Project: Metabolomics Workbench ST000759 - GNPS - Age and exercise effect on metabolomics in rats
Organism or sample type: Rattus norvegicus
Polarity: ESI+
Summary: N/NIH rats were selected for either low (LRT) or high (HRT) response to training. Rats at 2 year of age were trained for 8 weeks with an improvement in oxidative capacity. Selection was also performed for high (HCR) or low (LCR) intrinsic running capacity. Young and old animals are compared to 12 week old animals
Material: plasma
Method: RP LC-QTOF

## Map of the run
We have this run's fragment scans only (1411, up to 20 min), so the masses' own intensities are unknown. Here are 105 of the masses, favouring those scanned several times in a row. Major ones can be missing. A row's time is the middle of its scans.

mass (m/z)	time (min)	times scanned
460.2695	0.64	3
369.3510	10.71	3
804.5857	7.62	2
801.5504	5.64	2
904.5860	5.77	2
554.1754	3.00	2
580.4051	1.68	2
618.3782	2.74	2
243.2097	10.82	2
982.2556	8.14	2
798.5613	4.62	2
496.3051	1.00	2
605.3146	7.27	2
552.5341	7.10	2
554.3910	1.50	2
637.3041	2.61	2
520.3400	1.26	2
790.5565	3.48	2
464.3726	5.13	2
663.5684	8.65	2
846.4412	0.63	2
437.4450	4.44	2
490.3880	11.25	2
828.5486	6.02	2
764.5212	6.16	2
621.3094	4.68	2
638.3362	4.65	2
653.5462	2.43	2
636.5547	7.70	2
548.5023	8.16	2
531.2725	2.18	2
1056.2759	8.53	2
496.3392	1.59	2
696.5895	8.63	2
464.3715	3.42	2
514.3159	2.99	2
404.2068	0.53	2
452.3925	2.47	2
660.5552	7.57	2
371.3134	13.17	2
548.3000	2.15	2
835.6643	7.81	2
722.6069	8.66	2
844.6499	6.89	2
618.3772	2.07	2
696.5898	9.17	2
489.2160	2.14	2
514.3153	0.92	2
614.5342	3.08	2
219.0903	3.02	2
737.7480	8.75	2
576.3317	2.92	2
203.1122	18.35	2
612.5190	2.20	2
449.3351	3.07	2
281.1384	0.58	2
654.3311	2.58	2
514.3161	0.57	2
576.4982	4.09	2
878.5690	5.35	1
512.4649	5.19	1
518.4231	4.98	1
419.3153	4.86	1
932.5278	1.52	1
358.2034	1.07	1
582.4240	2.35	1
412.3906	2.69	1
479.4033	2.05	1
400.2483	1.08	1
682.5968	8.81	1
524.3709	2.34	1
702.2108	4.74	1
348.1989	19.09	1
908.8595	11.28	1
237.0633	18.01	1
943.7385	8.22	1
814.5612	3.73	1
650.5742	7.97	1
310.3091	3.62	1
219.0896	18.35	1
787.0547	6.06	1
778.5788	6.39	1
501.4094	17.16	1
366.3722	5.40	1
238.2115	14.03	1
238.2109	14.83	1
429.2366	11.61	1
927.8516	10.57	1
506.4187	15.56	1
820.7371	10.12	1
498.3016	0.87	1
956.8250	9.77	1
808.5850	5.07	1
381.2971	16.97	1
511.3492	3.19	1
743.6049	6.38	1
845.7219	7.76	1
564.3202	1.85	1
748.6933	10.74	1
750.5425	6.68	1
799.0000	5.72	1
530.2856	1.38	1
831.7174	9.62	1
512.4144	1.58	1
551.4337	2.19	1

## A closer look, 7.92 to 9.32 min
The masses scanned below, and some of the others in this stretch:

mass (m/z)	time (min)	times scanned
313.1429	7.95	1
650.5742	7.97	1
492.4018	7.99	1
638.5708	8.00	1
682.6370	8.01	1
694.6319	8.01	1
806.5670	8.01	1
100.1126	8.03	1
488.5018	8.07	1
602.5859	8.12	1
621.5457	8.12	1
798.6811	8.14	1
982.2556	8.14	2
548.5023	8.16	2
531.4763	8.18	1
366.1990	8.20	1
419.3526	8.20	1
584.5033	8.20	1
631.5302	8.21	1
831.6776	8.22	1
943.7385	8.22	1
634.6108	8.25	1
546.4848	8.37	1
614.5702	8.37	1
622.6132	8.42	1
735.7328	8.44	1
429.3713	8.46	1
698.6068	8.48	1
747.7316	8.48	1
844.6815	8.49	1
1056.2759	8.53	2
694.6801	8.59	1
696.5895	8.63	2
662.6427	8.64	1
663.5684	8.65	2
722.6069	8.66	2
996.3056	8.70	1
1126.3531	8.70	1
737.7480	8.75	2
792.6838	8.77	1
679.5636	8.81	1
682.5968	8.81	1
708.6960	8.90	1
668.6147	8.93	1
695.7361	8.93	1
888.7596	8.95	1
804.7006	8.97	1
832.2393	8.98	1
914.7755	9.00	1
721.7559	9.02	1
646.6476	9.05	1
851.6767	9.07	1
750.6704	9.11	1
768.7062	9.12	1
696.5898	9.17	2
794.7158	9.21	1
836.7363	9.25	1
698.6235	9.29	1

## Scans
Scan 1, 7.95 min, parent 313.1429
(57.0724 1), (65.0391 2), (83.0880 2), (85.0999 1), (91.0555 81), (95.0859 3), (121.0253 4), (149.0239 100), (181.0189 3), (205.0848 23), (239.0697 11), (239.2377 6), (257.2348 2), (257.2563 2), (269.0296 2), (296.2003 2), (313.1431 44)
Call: [M+H]+ of C19H20O4; probably Benzyl butyl phthalate, CCCCOC(=O)c1ccccc1C(=O)OCc1ccccc1 or a near isomer. Likely class: Benzene and substituted derivatives.
Peak formulas, by exact mass:
  91.0555 = C7H7+
  149.0239 = C8H5O3+ (loss of C11H16O)
  205.0848 = C12H13O3+ (loss of C7H8O)
  239.0697 = C15H11O3+ (loss of C4H10O)
  313.1431 = precursor
Ranked candidates for C19H20O4 [M+H]+:
  Benzyl butyl phthalate, CCCCOC(=O)c1ccccc1C(=O)OCc1ccccc1 45%
  something else 55%

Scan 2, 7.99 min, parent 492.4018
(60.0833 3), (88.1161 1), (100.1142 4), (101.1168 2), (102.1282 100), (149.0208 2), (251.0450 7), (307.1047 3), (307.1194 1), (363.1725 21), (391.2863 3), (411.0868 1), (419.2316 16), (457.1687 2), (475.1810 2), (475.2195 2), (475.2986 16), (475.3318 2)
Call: Low-mass fragments fit 102.1282 C6H16N+. Formula candidates: C30H54NO4+, score 0.10.

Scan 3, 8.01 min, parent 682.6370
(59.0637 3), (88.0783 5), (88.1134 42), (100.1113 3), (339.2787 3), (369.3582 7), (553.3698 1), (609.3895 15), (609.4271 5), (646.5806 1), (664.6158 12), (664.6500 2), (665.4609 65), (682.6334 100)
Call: Ion formula C42H84NO5+; adduct and structure open.

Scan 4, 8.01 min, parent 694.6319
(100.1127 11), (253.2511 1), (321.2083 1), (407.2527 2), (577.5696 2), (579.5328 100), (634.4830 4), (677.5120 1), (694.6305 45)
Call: Tentative composition C43H84NO5+.
Peak formulas, by exact mass:
  100.1127 = C6H14N+
  579.5328 = C37H71O4+ (loss of C6H13NO)
  694.6305 = precursor

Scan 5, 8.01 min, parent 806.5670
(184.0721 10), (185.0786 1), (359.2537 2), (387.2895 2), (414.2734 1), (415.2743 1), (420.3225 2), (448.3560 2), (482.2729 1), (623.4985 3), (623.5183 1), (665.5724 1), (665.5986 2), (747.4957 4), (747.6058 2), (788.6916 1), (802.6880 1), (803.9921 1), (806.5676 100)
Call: Likely formula C46H80NO8P ([M+H]+, ion C46H81NO8P+). Likely class: Glycerophospholipids.
Peak formulas, by exact mass:
  387.2895 = C25H39O3+
  420.3225 = C22H47NO4P+
  747.4957 = C43H72O8P+ (loss of C3H9N)
  806.5676 = precursor

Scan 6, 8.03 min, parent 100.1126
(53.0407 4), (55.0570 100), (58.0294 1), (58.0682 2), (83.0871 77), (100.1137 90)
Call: Ion formula C6H14N+; adduct and structure open.

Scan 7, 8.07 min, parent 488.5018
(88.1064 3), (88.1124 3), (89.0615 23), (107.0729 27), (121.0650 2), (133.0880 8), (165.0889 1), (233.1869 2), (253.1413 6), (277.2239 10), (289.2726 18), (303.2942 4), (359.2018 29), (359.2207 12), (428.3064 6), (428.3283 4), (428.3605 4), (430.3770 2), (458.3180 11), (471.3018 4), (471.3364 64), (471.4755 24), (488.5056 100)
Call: Tentative composition C30H66NO3+.

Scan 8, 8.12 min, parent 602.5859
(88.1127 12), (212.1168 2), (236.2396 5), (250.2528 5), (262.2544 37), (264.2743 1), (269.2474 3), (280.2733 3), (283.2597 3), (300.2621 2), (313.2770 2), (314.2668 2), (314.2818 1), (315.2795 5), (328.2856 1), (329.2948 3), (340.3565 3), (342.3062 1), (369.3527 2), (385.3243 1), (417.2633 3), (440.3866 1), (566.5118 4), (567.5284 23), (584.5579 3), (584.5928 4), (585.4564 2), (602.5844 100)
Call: A weak lead: Cer 40:2;O2, C40H77NO3, [M+H-H2O]+.
Peak formulas, by exact mass:
  88.1127 = C5H14N+
  250.2528 = C17H32N+
  262.2544 = C18H32N+
  269.2474 = C17H33O2+
  340.3565 = C22H46NO+
  602.5844 = precursor

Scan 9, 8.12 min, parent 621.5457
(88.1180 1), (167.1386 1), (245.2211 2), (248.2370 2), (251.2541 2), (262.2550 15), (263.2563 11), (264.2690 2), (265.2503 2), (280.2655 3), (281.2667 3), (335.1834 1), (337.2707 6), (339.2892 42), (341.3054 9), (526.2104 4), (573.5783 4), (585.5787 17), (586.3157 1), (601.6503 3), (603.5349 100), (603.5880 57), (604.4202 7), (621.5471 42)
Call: Tentative composition C39H73O5+.
Peak formulas, by exact mass:
  339.2892 = C21H39O3+
  341.3054 = C21H41O3+
  603.5349 = C39H71O4+ (loss of H2O)
  621.5471 = precursor

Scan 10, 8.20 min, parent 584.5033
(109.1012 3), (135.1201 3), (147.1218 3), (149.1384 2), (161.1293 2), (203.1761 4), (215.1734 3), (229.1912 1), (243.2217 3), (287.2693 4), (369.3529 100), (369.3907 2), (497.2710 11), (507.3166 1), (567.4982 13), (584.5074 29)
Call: A weak lead: CE 11:2;O, C38H62O3, [M+NH4]+. This scan alone may not settle the call.
Peak formulas, by exact mass:
  369.3529 = C27H45+
  567.4982 = C38H65NO2+•
  584.5074 = precursor

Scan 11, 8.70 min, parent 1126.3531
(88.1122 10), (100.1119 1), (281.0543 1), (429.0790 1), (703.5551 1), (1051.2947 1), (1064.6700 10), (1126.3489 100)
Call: Likely formula C53H53ClN8O17 ([M+NH4]+, ion C53H57ClN9O17+).
Peak formulas, by exact mass:
  88.1122 = C5H14N+
  100.1119 = C6H14N+
  1051.2947 = C50H48ClN8O16+ (loss of C3H9NO)
  1126.3489 = precursor
Ranked candidates for C53H53ClN8O17 [M+NH4]+:
  CNC(CC(C)C)C(=O)NC1C(=O)NC(CC(N)=O)C(=O)NC2C(=O)NC3C(=O)NC(C(=O)NC(C(=O)O)c4cc(O)cc(O)c4-c4cc3ccc4O)C(O)c3ccc(cc3)Oc3cc2cc(c3O)Oc2ccc(cc2Cl)C1O 38%
  CNC(CC(C)C)C(=O)NC1C(=O)NC(CC(N)=O)C(=O)NC2C(=O)NC3C(=O)NC(C(=O)NC(C(=O)O)c4c(Cl)c(O)cc(O)c4-c4cc3ccc4O)C(O)c3ccc(cc3)Oc3cc2cc(c3O)Oc2ccc(cc2)C1O 9%
  CNC(CC(C)C)C(=O)NC1C(=O)NC(CC(N)=O)C(=O)NC2C(=O)NC3C(=O)NC(C(=O)NC(C(=O)O)c4cc(O)cc(O)c4-c4cc3ccc4O)C(O)c3ccc(c(Cl)c3)Oc3cc2cc(c3O)Oc2ccc(cc2)C1O 4%
  something else 49%

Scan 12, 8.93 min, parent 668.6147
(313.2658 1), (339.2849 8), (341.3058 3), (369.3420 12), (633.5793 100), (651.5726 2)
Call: Tentative composition C41H82NO5+. This scan alone may not settle the call.
Peak formulas, by exact mass:
  633.5793 = C41H77O4+ (loss of H2O + NH3)

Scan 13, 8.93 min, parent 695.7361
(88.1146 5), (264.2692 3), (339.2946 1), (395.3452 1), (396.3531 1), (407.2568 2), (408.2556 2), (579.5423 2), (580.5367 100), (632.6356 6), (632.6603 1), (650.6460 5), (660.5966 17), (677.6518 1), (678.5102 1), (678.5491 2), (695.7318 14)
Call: Reads as inorganic or metal-containing ion.

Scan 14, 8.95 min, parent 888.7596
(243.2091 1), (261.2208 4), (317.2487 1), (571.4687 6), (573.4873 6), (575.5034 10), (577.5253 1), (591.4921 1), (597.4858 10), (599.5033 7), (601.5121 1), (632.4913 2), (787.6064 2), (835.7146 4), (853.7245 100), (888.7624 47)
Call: Likely formula C55H98O7 ([M+NH4]+, ion C55H102NO7+). Likely class: Glycerolipids.
Peak formulas, by exact mass:
  573.4873 = C37H65O4+
  575.5034 = C37H67O4+
  599.5033 = C39H67O4+
  835.7146 = C55H95O5+ (loss of 2 H2O + NH3)
  853.7245 = C55H97O6+ (loss of H2O + NH3)
  888.7624 = precursor

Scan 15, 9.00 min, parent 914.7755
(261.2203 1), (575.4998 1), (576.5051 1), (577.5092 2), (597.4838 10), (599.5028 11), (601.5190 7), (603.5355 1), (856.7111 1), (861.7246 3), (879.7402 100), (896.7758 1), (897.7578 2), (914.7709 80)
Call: Mass differences fit H2O + NH3 to 879.7402. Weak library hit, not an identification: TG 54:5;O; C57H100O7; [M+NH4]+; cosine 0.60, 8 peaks.

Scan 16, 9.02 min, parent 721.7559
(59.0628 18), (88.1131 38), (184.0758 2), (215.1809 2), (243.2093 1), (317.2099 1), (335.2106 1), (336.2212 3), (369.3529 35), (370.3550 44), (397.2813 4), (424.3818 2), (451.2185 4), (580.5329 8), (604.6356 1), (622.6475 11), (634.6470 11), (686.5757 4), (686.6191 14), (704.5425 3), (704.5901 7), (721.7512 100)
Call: Low-mass fragments fit 88.1131 C5H14N+. Formula candidates: C47H97N2O2+, score 0.30.

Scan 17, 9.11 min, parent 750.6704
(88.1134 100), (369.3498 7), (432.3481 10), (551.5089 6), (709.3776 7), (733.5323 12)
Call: Low-mass fragments fit 88.1134 C5H14N+. Formula candidates: C50H88NO3+, score 0.19.

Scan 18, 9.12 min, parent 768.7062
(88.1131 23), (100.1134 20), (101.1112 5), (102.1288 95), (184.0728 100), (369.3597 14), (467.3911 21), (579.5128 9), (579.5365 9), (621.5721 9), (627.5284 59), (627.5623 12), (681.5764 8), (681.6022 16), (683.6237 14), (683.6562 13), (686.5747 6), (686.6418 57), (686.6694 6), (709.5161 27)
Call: Low-mass fragments fit 102.1288 C6H16N+, 100.1134 C6H14N+, 88.1131 C5H14N+.

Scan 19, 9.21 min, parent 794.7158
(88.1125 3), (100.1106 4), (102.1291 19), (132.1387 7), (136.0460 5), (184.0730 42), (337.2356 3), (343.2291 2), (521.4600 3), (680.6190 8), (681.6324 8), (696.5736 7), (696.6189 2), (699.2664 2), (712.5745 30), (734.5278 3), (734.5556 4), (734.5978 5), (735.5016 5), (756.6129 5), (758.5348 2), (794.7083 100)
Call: Low-mass fragments fit 132.1387 C7H18NO+, 102.1291 C6H16N+, 88.1125 C5H14N+.

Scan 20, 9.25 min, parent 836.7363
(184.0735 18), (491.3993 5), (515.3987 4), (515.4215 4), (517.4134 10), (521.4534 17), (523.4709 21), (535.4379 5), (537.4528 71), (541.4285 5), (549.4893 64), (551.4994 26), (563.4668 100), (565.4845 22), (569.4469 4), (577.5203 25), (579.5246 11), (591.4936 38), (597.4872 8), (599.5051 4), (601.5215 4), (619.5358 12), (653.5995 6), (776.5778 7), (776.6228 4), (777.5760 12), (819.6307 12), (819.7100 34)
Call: Likely formula C51H94O7 ([M+NH4]+, ion C51H98NO7+). Likely class: Glycerolipids.
Peak formulas, by exact mass:
  515.3987 = C29H55O7+
  517.4134 = C29H57O7+
  523.4709 = C33H63O4+
  535.4379 = C33H59O5+
  537.4528 = C33H61O5+
  549.4893 = C35H65O4+
  563.4668 = C35H63O5+
  565.4845 = C35H65O5+
  577.5203 = C37H69O4+
  819.7100 = C51H95O7+ (loss of NH3)

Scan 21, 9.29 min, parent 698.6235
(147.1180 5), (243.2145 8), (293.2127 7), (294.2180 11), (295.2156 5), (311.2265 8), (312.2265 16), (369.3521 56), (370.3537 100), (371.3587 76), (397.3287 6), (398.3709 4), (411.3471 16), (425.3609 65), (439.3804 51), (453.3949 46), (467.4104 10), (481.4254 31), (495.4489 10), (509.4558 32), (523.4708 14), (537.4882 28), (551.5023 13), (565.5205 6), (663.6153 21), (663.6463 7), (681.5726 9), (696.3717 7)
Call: Ion formula C42H84NO6+; adduct and structure open. Likely class: Glycerolipids.
Peak formulas, by exact mass:
  147.1180 = C11H15+
  293.2127 = C18H29O3+
  294.2180 = C18H30O3+•
  369.3521 = C27H45+
  411.3471 = C25H47O4+
  425.3609 = C26H49O4+
  439.3804 = C27H51O4+
  453.3949 = C28H53O4+
  467.4104 = C29H55O4+
  481.4254 = C30H57O4+
  509.4558 = C32H61O4+ (loss of C10H23NO2)
  523.4708 = C33H63O4+ (loss of C9H21NO2)
  537.4882 = C34H65O4+ (loss of C8H19NO2)
  551.5023 = C35H67O4+ (loss of C7H17NO2)
  565.5205 = C36H69O4+ (loss of C6H15NO2)

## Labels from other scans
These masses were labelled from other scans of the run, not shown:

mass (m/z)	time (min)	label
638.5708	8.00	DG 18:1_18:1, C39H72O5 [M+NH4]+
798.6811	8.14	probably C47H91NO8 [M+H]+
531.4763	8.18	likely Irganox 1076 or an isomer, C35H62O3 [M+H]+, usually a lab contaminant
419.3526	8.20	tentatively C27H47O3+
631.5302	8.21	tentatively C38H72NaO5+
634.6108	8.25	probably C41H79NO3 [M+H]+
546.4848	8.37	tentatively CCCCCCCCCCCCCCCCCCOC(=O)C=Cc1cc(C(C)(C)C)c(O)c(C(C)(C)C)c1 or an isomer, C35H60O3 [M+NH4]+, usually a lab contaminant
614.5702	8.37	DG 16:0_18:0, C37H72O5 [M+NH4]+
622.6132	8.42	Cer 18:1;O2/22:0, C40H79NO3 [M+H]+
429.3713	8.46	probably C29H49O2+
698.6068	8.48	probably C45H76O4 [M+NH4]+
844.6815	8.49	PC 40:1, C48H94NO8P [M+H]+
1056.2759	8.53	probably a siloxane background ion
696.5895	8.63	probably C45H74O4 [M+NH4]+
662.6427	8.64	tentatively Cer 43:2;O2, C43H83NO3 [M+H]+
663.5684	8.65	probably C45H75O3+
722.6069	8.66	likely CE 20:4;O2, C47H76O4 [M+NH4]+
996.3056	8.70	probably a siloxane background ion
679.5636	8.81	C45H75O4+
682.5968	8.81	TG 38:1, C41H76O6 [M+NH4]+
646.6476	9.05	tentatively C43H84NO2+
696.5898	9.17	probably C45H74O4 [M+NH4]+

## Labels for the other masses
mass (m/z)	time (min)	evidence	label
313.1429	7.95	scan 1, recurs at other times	likely Benzyl butyl phthalate or an isomer, C19H20O4 [M+H]+, usually a lab contaminant (perhaps background, or a peak's tail)
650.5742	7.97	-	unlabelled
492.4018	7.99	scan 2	unlabelled
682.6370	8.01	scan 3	probably C42H84NO5+
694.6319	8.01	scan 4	tentatively C43H84NO5+
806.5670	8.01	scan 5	probably C46H80NO8P [M+H]+
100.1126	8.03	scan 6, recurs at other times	probably C6H14N+ (perhaps background, or a peak's tail)
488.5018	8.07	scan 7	tentatively C30H66NO3+
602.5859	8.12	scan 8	tentatively Cer 40:2;O2, C40H77NO3 [M+H-H2O]+
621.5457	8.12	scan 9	tentatively C39H73O5+
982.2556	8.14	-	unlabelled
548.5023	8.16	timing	probably [M+NH4]+ of the molecule that gives 531.4763 (likely Irganox 1076 or an isomer), usually a lab contaminant
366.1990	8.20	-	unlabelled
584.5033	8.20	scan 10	tentatively CE 11:2;O, C38H62O3 [M+NH4]+
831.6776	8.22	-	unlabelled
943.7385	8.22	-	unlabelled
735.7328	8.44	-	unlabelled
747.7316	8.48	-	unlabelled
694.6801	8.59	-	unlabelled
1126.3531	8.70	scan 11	probably C53H53ClN8O17 [M+NH4]+
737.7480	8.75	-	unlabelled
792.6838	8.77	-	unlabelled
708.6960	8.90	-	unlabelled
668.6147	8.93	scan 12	tentatively C41H82NO5+
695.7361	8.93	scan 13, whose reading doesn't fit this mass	unlabelled
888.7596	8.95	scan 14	probably C55H98O7 [M+NH4]+
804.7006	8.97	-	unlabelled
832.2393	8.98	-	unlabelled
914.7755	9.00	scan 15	unlabelled
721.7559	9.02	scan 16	unlabelled
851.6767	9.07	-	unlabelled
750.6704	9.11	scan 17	unlabelled
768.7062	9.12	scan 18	unlabelled
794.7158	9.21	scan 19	unlabelled
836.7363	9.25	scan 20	probably C51H94O7 [M+NH4]+
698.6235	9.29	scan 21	C42H84NO6+

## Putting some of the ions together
- At 8.18 min, 2 masses probably come from one molecule, likely Irganox 1076 or an isomer (C35H62O3), usually a lab contaminant: 531.4763 [M+H]+ and 548.5023 [M+NH4]+.